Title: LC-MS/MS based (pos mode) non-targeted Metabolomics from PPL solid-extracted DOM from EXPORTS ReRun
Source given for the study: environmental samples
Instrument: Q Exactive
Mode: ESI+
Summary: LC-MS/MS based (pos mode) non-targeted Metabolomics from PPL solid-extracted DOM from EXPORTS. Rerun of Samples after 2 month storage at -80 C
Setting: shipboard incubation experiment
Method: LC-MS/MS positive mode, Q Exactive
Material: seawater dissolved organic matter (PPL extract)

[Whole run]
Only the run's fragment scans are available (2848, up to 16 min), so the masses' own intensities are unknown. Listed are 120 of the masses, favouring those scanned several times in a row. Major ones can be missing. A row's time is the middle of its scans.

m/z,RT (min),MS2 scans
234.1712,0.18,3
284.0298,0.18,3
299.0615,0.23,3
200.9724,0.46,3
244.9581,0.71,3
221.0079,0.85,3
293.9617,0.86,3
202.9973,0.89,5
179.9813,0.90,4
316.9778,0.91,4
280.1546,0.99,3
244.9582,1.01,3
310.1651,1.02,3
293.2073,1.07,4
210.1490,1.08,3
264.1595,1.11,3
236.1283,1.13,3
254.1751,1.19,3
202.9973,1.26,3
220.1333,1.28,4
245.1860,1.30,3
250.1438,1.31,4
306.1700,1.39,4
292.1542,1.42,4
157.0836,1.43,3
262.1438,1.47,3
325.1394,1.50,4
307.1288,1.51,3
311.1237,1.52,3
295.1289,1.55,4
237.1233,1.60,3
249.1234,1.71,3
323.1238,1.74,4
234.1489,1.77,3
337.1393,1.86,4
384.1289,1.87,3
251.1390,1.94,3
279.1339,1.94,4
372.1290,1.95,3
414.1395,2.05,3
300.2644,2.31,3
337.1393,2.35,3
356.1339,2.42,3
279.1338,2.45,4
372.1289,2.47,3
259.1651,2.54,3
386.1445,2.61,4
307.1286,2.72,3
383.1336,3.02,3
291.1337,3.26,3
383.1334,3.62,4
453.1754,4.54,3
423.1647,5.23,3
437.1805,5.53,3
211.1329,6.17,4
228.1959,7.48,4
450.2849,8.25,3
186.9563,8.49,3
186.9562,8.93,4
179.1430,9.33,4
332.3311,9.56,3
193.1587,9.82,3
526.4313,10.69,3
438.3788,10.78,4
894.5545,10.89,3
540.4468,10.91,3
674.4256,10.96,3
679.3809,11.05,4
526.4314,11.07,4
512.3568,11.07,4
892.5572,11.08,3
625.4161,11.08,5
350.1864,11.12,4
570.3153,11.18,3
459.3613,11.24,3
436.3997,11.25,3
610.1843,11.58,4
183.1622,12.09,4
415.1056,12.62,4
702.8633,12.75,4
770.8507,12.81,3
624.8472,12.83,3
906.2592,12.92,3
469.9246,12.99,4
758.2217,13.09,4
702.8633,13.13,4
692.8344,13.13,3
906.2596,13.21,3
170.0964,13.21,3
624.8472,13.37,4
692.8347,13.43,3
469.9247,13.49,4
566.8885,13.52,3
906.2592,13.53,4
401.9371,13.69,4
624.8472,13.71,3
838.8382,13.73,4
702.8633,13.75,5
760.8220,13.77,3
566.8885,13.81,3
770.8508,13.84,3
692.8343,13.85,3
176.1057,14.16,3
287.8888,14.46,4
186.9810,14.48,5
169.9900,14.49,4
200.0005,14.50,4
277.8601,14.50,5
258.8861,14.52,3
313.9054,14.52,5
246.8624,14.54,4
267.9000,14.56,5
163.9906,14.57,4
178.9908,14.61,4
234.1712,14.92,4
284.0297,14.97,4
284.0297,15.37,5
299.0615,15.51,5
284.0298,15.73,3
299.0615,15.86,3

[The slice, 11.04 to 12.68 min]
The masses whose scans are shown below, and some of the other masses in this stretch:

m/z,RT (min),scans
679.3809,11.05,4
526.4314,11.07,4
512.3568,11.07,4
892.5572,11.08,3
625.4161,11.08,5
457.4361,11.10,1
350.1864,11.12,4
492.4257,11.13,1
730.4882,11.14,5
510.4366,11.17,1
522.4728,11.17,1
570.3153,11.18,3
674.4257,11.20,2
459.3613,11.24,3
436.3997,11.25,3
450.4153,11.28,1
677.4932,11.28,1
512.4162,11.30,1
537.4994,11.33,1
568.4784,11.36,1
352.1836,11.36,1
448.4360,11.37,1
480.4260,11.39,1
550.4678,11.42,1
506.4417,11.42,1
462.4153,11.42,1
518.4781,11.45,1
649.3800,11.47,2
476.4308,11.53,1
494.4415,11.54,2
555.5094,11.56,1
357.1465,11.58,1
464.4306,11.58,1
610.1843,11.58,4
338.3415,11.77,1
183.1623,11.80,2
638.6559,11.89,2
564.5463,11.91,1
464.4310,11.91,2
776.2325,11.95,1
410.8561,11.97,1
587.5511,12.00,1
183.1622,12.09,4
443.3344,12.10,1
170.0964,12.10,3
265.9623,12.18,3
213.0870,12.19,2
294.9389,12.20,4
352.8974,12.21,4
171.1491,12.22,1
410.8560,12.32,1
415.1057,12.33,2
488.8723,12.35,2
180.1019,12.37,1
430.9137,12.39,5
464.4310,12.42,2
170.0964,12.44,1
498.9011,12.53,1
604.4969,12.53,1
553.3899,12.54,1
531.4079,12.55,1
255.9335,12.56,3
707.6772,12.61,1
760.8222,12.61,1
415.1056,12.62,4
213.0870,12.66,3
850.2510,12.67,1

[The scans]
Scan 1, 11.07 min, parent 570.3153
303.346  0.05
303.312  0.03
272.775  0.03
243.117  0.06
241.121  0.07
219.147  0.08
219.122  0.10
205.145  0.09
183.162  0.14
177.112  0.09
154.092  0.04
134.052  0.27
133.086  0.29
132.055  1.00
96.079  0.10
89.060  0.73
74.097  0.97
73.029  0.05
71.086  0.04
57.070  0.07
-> Fragments with one fitting formula: 133.086 C6H13O3+, 89.060 C4H9O2+, 74.097 C4H12N+, 57.070 C4H9+. Possible markers: 133.086 (polyethylene glycol unit), 89.060 (polyethylene glycol unit). No confident formula. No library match.

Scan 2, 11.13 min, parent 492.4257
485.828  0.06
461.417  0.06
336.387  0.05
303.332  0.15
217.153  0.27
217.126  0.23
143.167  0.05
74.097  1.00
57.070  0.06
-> Best ion formula, uncertain: C27H58NO6+. Another ion of the same compound would help confirm this. Estimated probability 0.72.
Assigned peaks:
  57.070 C4H9+
  74.097 C4H12N+

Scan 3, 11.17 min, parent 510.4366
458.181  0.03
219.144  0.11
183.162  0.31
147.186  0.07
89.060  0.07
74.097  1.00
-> Best ion formula, uncertain: C27H60NO7+. Estimated probability 0.76.

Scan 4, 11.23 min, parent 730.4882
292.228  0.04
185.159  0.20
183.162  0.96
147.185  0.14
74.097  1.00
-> Fragments with one fitting formula: 74.097 C4H12N+. Ranked ion formulas (unconfirmed): C42H68NO9+ 0.42. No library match.

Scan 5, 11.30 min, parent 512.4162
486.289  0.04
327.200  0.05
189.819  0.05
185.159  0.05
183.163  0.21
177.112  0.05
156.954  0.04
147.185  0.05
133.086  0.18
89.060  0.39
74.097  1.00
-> Best ion formula, uncertain: C26H58NO8+. Estimated probability 0.89. Class: Organooxygen compounds.
Assigned peaks:
  89.060 C4H9O2+
  133.086 C6H13O3+
  177.112 C8H17O4+

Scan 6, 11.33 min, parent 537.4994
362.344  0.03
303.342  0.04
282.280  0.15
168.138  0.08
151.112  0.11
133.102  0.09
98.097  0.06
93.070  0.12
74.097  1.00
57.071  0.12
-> Ranked ion formulas (unconfirmed): C33H65N2O3+ 0.74. If right, neutral C33H64N2O3, [M+H]+. If C33H65N2O3+: peaks explained: 282.280 C18H36NO+, 168.138 C10H18NO+, 151.112 C10H15O+, 133.102 C10H13+, 98.097 C6H12N+, 93.070 C7H9+, 74.097 C4H12N+, 57.071 C4H9+. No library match.

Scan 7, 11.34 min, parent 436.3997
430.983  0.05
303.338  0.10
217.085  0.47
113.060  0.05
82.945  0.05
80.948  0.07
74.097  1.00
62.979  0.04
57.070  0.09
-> Composition C24H54NO5+; not identified further. This scan alone may not settle the call. Estimated probability 0.97.
Assigned peaks:
  57.070 C4H9+
  113.060 C6H9O2+

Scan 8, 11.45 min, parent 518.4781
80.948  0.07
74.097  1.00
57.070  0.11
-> Fragments with one fitting formula: 74.097 C4H12N+, 57.070 C4H9+. Ranked ion formulas (unconfirmed): C30H64NO5+ 0.49. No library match.

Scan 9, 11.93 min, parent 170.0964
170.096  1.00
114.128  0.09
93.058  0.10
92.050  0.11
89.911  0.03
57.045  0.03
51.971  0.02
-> Composition C12H12N+; not identified further. This scan alone may not settle the call. Estimated probability 0.98.
Assigned peaks:
  92.050 C6H6N+
  93.058 C6H7N+•
  170.096 precursor

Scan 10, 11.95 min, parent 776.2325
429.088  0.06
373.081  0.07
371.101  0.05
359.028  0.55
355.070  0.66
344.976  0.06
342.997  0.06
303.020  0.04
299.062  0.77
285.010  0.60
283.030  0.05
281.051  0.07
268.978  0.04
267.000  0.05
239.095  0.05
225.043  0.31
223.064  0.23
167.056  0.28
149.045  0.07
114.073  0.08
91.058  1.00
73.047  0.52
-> Likely siloxane background ion. Estimated probability 0.95.

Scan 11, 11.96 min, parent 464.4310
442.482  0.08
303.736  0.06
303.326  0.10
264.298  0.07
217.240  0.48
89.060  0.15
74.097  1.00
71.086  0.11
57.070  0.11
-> Composition C26H58NO5+; not identified further. This scan alone may not settle the call. Estimated probability 0.97.
Assigned peaks:
  57.070 C4H9+
  71.086 C5H11+

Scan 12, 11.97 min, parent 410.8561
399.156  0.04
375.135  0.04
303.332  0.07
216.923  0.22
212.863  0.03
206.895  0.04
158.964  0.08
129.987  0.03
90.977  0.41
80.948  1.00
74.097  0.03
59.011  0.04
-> Likely inorganic or metal-containing ion. Estimated probability 0.80.

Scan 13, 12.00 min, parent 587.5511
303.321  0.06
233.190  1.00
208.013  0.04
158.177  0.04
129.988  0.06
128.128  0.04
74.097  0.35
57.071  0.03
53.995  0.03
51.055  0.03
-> Ranked ion formulas (unconfirmed): C38H71N2O2+ 0.53. If right, neutral C38H70N2O2, [M+H]+. If C38H71N2O2+: peaks explained: 233.190 C16H25O+, 74.097 C4H12N+. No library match.

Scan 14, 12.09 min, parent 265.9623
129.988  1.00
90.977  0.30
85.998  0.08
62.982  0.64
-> Likely inorganic or metal-containing ion. Estimated probability 0.80.

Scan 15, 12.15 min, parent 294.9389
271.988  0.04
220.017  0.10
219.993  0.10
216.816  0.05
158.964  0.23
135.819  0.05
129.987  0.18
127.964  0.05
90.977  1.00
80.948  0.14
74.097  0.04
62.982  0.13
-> Likely salt cluster ion. Estimated probability 0.80.

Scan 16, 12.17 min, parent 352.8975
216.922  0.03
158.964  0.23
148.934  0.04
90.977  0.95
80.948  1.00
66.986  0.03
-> Likely inorganic or metal-containing ion. Estimated probability 0.80.

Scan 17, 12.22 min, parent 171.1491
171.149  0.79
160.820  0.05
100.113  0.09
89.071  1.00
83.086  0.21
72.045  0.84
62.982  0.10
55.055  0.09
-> C9H19N2O+; most likely C9H18N2O as [M+H]+. No structure assigned. Estimated probability 0.89.
Chance of each structure for C9H18N2O [M+H]+:
  3-Cyclohexyl-1,1-dimethylurea, CN(C)C(=O)NC1CCCCC1 (0.19)
  not listed (0.81)
Assigned peaks:
  55.055 C4H7+
  72.045 C3H6NO+
  83.086 C6H11+
  89.071 C3H9N2O+
  100.113 C6H14N+
  171.149 precursor

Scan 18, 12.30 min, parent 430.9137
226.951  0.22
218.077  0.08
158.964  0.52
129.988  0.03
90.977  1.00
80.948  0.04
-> Likely salt cluster ion. Estimated probability 0.84.

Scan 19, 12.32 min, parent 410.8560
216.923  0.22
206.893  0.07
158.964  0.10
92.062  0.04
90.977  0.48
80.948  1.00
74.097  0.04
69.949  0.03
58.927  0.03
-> Likely inorganic or metal-containing ion. Estimated probability 0.80.

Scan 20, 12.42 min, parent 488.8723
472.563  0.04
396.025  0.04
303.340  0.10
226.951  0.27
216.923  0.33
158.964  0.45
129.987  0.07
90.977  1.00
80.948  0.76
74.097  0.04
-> Likely inorganic or metal-containing ion. Estimated probability 0.80.

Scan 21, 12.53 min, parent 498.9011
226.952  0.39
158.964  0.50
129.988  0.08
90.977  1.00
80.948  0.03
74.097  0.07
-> Likely salt cluster ion. Estimated probability 0.96.

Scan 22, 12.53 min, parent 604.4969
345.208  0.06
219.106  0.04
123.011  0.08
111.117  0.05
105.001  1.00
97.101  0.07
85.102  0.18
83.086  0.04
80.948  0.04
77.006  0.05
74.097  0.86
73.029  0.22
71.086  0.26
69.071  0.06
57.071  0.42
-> Best ion formula, uncertain: C34H70NO5S+. Estimated probability 0.64.
Assigned peaks:
  57.071 C4H9+
  69.071 C5H9+
  71.086 C5H11+
  73.029 C3H5O2+
  77.006 C2H5OS+
  85.102 C6H13+
  97.101 C7H13+
  105.001 C3H5O2S+
  111.117 C8H15+
  123.011 C3H7O3S+

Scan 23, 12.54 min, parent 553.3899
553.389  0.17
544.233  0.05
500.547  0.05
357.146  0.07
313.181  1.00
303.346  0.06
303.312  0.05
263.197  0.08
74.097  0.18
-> [M+Na]+ of C30H58O5S; probably CCCCCCCCCCCCOC(=O)CCSCCC(=O)OCCCCCCC(O)CCCCC or a near isomer. Another ion of the same compound would help confirm this. Estimated probability 0.81.
Assigned peaks:
  313.181 C15H30NaO3S+
  553.389 precursor

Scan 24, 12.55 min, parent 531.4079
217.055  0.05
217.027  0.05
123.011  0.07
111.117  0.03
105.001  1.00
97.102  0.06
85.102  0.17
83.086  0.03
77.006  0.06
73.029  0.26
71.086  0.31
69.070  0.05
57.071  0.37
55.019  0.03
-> Comes out with scan 23, and together they fit one molecule, C30H58O5S, as [M+Na]+ there and [M+H]+ here. [M+H]+ of C30H58O5S; probably CCCCCCCCCCCCOC(=O)CCSCCC(=O)OCCCCCCC(O)CCCCC or a near isomer. Estimated probability 0.86.
Assigned peaks:
  57.071 C4H9+
  69.070 C5H9+
  71.086 C5H11+
  73.029 C3H5O2+
  77.006 C2H5OS+
  85.102 C6H13+
  97.102 C7H13+
  105.001 C3H5O2S+
  123.011 C3H7O3S+

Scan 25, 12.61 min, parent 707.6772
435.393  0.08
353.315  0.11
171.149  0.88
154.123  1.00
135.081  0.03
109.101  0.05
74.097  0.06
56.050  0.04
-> Fragments with one fitting formula: 171.149 C9H19N2O+, 154.123 C9H16NO+, 109.101 C8H13+, 74.097 C4H12N+. Ranked ion formulas (unconfirmed): C43H87N4O3+ 0.13. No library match.

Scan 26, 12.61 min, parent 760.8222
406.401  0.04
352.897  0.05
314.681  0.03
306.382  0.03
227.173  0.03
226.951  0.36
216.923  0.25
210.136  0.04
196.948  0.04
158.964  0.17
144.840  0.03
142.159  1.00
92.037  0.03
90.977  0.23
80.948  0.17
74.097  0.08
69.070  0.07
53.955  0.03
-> Fragments with one fitting formula: 142.159 C9H20N+, 69.070 C5H9+. No confident formula. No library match.

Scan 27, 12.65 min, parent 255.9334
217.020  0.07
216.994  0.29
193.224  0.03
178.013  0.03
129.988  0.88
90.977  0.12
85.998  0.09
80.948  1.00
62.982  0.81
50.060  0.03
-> Likely inorganic or metal-containing ion. Estimated probability 0.80.

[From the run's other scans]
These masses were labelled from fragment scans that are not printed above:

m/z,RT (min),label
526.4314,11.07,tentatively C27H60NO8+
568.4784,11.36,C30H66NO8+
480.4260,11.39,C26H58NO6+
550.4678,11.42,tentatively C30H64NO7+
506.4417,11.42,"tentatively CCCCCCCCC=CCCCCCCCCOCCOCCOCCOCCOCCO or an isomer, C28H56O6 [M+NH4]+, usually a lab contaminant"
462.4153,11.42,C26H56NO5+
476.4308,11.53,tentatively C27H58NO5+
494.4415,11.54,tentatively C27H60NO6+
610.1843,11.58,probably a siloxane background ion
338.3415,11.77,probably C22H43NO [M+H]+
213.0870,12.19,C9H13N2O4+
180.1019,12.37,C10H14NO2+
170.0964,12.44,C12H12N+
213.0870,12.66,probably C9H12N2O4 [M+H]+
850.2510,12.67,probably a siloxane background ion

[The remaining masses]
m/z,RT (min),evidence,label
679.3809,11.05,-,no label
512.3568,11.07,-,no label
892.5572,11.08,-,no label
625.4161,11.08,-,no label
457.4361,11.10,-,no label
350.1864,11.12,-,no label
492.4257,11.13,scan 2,tentatively C27H58NO6+
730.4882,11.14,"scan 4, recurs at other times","no label (perhaps background, or a peak's tail)"
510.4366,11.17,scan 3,tentatively C27H60NO7+
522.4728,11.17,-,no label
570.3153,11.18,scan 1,no label
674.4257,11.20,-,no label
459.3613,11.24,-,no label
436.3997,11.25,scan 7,probably C24H54NO5+
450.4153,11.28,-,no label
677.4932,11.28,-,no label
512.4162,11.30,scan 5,tentatively C26H58NO8+
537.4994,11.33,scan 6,no label
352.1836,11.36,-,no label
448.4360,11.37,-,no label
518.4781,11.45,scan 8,no label
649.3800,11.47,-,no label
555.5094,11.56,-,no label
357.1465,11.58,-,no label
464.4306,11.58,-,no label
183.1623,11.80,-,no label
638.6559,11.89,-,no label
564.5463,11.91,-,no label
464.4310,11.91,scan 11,probably C26H58NO5+
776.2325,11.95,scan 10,probably a siloxane background ion
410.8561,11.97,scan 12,probably an inorganic or metal-containing ion
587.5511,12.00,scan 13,no label
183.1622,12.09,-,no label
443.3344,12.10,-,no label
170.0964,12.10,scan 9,probably C12H12N+
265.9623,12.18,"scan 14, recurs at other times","probably an inorganic or metal-containing ion (perhaps background, or a peak's tail)"
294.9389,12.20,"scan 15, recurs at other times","probably a salt cluster ion (perhaps background, or a peak's tail)"
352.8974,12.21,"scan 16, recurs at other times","probably an inorganic or metal-containing ion (perhaps background, or a peak's tail)"
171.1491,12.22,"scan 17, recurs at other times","probably C9H18N2O [M+H]+ (perhaps background, or a peak's tail)"
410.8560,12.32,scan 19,probably an inorganic or metal-containing ion
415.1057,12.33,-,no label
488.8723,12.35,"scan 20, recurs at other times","probably an inorganic or metal-containing ion (perhaps background, or a peak's tail)"
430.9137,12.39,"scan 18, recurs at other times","probably a salt cluster ion (perhaps background, or a peak's tail)"
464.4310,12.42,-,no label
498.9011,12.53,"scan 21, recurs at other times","probably a salt cluster ion (perhaps background, or a peak's tail)"
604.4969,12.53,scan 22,tentatively C34H70NO5S+
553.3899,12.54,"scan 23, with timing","probably [M+Na]+ of the molecule that gives 531.4079 (likely CCCCCCCCCCCCOC(=O)CCSCCC(=O)OCCCCCCC(O)CCCCC or an isomer), usually a lab contaminant"
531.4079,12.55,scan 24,"likely CCCCCCCCCCCCOC(=O)CCSCCC(=O)OCCCCCCC(O)CCCCC or an isomer, C30H58O5S [M+H]+, usually a lab contaminant"
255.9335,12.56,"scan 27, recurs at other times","probably an inorganic or metal-containing ion (perhaps background, or a peak's tail)"
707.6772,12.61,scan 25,no label
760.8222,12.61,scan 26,no label
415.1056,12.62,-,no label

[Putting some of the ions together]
- At 12.55 min, 2 masses probably come from one molecule, likely CCCCCCCCCCCCOC(=O)CCSCCC(=O)OCCCCCCC(O)CCCCC or an isomer (C30H58O5S), usually a lab contaminant: 531.4079 [M+H]+ and 553.3899 [M+Na]+.